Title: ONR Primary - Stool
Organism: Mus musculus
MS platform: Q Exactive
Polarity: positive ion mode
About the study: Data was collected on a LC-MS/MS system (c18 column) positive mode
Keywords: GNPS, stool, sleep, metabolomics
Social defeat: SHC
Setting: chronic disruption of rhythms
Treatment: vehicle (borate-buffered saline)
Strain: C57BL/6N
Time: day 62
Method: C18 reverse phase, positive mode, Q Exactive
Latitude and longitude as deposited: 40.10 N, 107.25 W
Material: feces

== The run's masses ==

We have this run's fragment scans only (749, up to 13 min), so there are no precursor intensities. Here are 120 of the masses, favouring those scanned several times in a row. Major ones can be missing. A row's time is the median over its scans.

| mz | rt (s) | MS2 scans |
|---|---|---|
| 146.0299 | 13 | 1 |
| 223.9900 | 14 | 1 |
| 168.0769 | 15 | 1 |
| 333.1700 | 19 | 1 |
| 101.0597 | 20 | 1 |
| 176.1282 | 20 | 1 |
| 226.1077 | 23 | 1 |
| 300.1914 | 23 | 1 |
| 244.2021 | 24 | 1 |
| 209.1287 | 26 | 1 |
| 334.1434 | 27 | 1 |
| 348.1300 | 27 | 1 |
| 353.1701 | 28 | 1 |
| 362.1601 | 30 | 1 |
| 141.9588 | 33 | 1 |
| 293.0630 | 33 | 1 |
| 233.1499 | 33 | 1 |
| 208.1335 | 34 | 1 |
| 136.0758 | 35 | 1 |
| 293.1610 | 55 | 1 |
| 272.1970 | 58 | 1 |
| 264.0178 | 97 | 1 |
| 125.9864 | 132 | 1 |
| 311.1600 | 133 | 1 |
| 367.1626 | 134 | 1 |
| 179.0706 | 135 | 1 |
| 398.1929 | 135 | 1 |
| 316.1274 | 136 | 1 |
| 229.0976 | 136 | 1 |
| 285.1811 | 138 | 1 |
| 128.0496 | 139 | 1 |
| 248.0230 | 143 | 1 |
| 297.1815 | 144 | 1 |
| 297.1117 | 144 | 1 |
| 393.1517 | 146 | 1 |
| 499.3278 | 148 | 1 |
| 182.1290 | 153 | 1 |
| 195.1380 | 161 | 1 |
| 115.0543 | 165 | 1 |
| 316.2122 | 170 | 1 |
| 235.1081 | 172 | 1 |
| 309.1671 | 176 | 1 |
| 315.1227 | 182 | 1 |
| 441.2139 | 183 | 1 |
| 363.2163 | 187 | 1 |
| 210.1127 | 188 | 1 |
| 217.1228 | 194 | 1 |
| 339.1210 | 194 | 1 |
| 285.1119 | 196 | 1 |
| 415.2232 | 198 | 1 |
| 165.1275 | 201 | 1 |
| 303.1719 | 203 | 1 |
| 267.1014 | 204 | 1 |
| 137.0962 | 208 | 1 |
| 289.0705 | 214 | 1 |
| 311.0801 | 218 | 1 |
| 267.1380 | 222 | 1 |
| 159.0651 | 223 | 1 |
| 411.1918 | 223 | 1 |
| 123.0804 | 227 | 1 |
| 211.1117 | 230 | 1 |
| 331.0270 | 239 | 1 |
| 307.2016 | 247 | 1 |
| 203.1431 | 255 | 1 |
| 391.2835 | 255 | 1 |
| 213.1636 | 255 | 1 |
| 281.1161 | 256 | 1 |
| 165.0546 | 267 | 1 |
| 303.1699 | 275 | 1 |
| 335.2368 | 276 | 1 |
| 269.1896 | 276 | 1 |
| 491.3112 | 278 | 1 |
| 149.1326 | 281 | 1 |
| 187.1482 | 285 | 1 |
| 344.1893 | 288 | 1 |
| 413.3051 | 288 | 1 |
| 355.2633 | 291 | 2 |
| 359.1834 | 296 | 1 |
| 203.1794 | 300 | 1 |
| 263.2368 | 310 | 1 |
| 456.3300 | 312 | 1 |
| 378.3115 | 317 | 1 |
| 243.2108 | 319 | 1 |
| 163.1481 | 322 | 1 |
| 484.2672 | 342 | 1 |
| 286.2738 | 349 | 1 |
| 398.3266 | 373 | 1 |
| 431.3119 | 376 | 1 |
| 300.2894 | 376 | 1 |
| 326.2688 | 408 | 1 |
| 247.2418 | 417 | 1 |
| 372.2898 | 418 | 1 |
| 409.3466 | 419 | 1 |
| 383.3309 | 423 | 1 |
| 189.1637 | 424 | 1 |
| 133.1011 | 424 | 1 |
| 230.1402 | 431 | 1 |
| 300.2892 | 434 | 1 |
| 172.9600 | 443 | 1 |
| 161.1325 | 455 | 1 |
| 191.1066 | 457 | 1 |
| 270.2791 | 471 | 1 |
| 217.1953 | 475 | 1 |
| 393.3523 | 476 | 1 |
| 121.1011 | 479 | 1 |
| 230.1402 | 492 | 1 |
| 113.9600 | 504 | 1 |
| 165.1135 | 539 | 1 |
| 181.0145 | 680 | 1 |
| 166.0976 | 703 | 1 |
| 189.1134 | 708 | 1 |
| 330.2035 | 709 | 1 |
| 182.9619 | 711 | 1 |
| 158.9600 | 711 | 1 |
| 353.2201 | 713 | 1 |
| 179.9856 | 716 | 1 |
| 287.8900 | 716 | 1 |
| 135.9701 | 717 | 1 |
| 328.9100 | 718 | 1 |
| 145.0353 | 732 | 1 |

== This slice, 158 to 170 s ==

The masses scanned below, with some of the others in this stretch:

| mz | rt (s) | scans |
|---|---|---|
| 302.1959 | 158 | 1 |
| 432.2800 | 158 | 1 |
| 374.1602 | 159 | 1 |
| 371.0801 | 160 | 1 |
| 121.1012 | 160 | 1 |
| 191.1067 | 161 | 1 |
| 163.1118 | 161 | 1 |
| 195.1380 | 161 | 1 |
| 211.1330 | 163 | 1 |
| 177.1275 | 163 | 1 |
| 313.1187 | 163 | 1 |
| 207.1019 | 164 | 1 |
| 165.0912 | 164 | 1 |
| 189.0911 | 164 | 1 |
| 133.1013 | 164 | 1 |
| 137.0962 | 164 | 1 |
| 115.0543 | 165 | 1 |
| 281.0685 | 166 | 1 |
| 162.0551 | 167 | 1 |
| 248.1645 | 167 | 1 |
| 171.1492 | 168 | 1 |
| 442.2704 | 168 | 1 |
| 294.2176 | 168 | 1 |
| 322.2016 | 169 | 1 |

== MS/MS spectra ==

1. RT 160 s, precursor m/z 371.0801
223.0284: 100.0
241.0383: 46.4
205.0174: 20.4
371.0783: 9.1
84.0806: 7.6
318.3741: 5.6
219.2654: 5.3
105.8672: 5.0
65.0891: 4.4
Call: Reads as metal adduct ion.

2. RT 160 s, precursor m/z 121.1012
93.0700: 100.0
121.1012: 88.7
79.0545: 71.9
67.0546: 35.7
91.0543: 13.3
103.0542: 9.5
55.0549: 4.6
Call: Composition C9H13+; not identified further.
Fragment ions:
55.0549 C4H7+
67.0546 C5H7+
79.0545 C6H7+
91.0543 C7H7+
93.0700 C7H9+
121.1012 C9H13+ precursor

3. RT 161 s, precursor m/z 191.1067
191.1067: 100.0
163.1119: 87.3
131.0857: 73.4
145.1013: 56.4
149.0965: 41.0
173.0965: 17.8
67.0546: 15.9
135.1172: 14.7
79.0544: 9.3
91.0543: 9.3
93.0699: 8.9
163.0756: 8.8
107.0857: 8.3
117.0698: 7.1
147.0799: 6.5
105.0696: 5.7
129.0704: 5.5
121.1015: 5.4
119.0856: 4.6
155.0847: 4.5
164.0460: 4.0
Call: Composition C12H15O2+; not identified further.
Fragment ions:
67.0546 C5H7+
79.0544 C6H7+
91.0543 C7H7+
93.0699 C7H9+
105.0696 C8H9+
107.0857 C8H11+
117.0698 C9H9+
119.0856 C9H11+
121.1015 C9H13+
129.0704 C10H9+
131.0857 C10H11+
135.1172 C10H15+
145.1013 C11H13+
147.0799 C10H11O+
149.0965 C10H13O+
163.0756 C10H11O2+
163.1119 C11H15O+
173.0965 C12H13O+
191.1067 C12H15O2+ precursor

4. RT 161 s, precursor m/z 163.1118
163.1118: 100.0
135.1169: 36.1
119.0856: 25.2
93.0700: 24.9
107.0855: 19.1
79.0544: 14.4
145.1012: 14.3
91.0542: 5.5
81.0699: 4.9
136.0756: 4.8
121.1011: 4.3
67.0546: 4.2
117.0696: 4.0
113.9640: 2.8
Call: Composition C11H15O+; not identified further.
Fragment ions:
67.0546 C5H7+
79.0544 C6H7+
81.0699 C6H9+
91.0542 C7H7+
93.0700 C7H9+
107.0855 C8H11+
117.0696 C9H9+
119.0856 C9H11+
121.1011 C9H13+
135.1169 C10H15+
145.1012 C11H13+
163.1118 C11H15O+ precursor

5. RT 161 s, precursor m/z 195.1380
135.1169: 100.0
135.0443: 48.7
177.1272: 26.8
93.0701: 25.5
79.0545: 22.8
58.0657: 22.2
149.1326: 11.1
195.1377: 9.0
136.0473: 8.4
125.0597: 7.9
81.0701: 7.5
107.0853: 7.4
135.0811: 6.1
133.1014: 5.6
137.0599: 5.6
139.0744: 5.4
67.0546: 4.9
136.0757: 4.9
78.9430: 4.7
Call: Composition C12H19O2+; not identified further.
Fragment ions:
67.0546 C5H7+
79.0545 C6H7+
81.0701 C6H9+
93.0701 C7H9+
107.0853 C8H11+
125.0597 C7H9O2+
133.1014 C10H13+
135.0811 C9H11O+
135.1169 C10H15+
137.0599 C8H9O2+
149.1326 C11H17+
177.1272 C12H17O+
195.1377 C12H19O2+ precursor

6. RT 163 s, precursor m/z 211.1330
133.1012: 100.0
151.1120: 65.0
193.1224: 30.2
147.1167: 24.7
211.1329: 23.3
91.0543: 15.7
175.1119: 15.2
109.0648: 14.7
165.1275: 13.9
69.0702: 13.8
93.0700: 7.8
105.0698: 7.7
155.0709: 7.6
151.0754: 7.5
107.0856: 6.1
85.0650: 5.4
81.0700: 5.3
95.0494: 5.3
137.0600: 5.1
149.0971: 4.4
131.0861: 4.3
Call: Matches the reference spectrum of Jasmonic acid. Formula C12H18O3, ion [M+H]+, structure CCC=CCC1C(=O)CCC1CC(=O)O. Class: Lipids and lipid-like molecules > Fatty Acyls.
Fragment ions:
69.0702 C5H9+ (*CC=CCC)
81.0700 C6H9+
85.0650 C5H9O+
91.0543 C7H7+
93.0700 C7H9+
95.0494 C6H7O+
105.0698 C8H9+
107.0856 C8H11+
109.0648 C7H9O+
131.0861 C10H11+
133.1012 C10H13+
137.0600 C8H9O2+
147.1167 C11H15+
149.0971 C10H13O+
151.0754 C9H11O2+
151.1120 C10H15O+ (*C1CCC(=O)C1CC=CCC)
155.0709 C8H11O3+ (*CC1C(=O)CCC1CC(=O)O)
165.1275 C11H17O+
175.1119 C12H15O+
193.1224 C12H17O2+
211.1329 C12H19O3+ precursor

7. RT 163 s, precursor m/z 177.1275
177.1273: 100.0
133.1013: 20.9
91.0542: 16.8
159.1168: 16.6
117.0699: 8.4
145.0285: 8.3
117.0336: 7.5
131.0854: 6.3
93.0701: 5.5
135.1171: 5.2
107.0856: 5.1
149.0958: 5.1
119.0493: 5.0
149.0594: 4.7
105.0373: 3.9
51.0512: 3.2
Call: Composition C12H17O+; not identified further. This scan alone may not settle the call.
Fragment ions:
91.0542 C7H7+
93.0701 C7H9+
107.0856 C8H11+
117.0699 C9H9+
119.0493 C8H7O+
131.0854 C10H11+
133.1013 C10H13+
135.1171 C10H15+
149.0958 C10H13O+
159.1168 C12H15+
177.1273 C12H17O+ precursor

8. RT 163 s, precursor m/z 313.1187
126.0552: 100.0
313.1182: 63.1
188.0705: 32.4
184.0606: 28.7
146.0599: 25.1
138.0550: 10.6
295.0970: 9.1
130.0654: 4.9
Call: [M+H]+ of C17H16N2O4; best candidate, uncertain: Calipyridone C, Cc1cc(O)cc(=O)n1C(Cc1c[nH]c2ccccc12)C(=O)O.
Possible structures for C17H16N2O4 [M+H]+ (probability):
0.51 Calipyridone C, Cc1cc(O)cc(=O)n1C(Cc1c[nH]c2ccccc12)C(=O)O
0.49 none of these
Fragment ions:
126.0552 C6H8NO2+
130.0654 C9H8N+
138.0550 C7H8NO2+
146.0599 C9H8NO+
184.0606 C8H10NO4+
188.0705 C11H10NO2+
313.1182 C17H17N2O4+ precursor

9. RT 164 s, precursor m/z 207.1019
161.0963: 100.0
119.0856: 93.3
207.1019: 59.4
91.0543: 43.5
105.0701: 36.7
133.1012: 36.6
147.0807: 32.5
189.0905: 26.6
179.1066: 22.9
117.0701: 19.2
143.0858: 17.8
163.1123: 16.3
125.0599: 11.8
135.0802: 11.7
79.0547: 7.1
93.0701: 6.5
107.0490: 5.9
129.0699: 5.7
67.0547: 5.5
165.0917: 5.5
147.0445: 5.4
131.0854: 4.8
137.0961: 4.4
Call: Composition C12H15O3+; not identified further.
Fragment ions:
67.0547 C5H7+
79.0547 C6H7+
91.0543 C7H7+
93.0701 C7H9+
105.0701 C8H9+
107.0490 C7H7O+
117.0701 C9H9+
119.0856 C9H11+
125.0599 C7H9O2+
129.0699 C10H9+
131.0854 C10H11+
133.1012 C10H13+
135.0802 C9H11O+
137.0961 C9H13O+
143.0858 C11H11+
147.0445 C9H7O2+
147.0807 C10H11O+
161.0963 C11H13O+
163.1123 C11H15O+
165.0917 C10H13O2+
179.1066 C11H15O2+
189.0905 C12H13O2+
207.1019 C12H15O3+ precursor

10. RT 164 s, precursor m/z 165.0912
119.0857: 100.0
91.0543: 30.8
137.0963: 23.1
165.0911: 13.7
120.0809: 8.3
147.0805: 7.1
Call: Composition C10H13O2+; not identified further.
Fragment ions:
91.0543 C7H7+
119.0857 C9H11+
137.0963 C9H13O+
147.0805 C10H11O+
165.0911 C10H13O2+ precursor

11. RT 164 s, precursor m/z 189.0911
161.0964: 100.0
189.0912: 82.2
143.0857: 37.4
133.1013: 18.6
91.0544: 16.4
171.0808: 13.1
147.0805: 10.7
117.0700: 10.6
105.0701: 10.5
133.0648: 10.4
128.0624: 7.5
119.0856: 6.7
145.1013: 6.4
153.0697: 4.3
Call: Composition C12H13O2+; not identified further.
Fragment ions:
91.0544 C7H7+
105.0701 C8H9+
117.0700 C9H9+
119.0856 C9H11+
133.0648 C9H9O+
133.1013 C10H13+
143.0857 C11H11+
145.1013 C11H13+
147.0805 C10H11O+
153.0697 C12H9+
161.0964 C11H13O+
171.0808 C12H11O+
189.0912 C12H13O2+ precursor

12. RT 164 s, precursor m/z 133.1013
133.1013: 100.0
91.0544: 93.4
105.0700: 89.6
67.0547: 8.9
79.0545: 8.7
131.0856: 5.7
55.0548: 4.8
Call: Composition C10H13+; not identified further.
Fragment ions:
55.0548 C4H7+
67.0547 C5H7+
79.0545 C6H7+
91.0544 C7H7+
105.0700 C8H9+
133.1013 C10H13+ precursor

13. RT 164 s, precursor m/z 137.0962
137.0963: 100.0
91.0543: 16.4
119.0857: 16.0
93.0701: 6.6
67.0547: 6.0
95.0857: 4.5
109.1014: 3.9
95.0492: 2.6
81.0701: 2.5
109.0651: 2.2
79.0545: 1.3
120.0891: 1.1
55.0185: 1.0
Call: Composition C9H13O+; not identified further.
Fragment ions:
55.0185 C3H3O+
67.0547 C5H7+
79.0545 C6H7+
81.0701 C6H9+
91.0543 C7H7+
93.0701 C7H9+
95.0492 C6H7O+
95.0857 C7H11+
109.0651 C7H9O+
109.1014 C8H13+
119.0857 C9H11+
137.0963 C9H13O+ precursor

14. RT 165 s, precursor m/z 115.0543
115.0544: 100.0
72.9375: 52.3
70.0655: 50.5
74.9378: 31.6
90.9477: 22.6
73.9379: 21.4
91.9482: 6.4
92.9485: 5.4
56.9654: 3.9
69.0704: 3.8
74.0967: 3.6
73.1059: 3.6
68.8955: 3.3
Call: Formula: undetermined. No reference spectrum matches.

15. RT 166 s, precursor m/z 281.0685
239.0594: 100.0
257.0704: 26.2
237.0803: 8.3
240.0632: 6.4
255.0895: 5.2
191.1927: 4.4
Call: Losses from the precursor: C2H2O to 239.0594. Candidate ion formulas, none certain: C10H17O7S+ 0.16. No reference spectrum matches.

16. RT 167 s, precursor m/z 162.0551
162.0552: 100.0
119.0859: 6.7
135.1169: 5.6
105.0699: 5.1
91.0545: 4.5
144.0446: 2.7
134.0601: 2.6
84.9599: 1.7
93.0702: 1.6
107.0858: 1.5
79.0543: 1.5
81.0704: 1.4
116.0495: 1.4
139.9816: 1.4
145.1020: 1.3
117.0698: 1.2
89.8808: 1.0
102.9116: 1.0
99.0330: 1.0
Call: Ion formula probably C9H8NO2+.

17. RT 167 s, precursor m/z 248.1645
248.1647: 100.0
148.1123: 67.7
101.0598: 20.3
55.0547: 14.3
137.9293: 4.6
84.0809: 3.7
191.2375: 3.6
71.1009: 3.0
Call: Composition C15H22NO2+; not identified further.
Fragment ions:
55.0547 C4H7+
84.0809 C5H10N+
101.0598 C5H9O2+
148.1123 C10H14N+
248.1647 C15H22NO2+ precursor

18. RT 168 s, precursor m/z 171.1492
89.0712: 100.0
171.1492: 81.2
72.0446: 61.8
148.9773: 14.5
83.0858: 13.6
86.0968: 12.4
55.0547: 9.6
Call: Ion C9H19N2O+, likely [M+H]+ of C9H18N2O; structure open.
Possible structures for C9H18N2O [M+H]+ (probability):
0.28 3-Cyclohexyl-1,1-dimethylurea, CN(C)C(=O)NC1CCCCC1
0.72 none of these
Fragment ions:
55.0547 C4H7+
72.0446 C3H6NO+
83.0858 C6H11+
86.0968 C5H12N+
89.0712 C3H9N2O+
171.1492 C9H19N2O+ precursor

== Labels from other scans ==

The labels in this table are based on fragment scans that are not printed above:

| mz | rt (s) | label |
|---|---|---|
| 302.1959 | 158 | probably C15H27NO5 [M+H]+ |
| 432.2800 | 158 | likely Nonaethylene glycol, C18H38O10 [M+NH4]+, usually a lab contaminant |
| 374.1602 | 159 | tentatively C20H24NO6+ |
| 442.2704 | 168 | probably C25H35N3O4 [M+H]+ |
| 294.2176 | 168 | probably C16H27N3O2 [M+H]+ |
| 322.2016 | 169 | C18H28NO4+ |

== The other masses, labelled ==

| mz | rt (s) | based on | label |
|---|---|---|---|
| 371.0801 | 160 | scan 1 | probably a metal adduct ion |
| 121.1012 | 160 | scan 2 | C9H13+ |
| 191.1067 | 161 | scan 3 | C12H15O2+ |
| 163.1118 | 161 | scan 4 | C11H15O+ |
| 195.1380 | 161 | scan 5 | C12H19O2+ |
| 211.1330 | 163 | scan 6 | putatively Jasmonic acid, C12H18O3 [M+H]+ |
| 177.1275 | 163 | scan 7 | probably C12H17O+ |
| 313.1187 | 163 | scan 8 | tentatively Calipyridone C, C17H16N2O4 [M+H]+ |
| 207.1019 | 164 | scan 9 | C12H15O3+ |
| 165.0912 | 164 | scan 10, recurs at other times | C10H13O2+ (perhaps background, or a peak's tail) |
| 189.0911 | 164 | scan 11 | C12H13O2+ |
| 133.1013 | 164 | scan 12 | C10H13+ |
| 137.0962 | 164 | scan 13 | C9H13O+ |
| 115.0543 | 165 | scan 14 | unassigned |
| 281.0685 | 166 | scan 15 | unassigned |
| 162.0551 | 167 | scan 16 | tentatively C9H8NO2+ |
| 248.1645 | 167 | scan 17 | C15H22NO2+ |
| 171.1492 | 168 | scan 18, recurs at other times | probably C9H18N2O [M+H]+ (perhaps background, or a peak's tail) |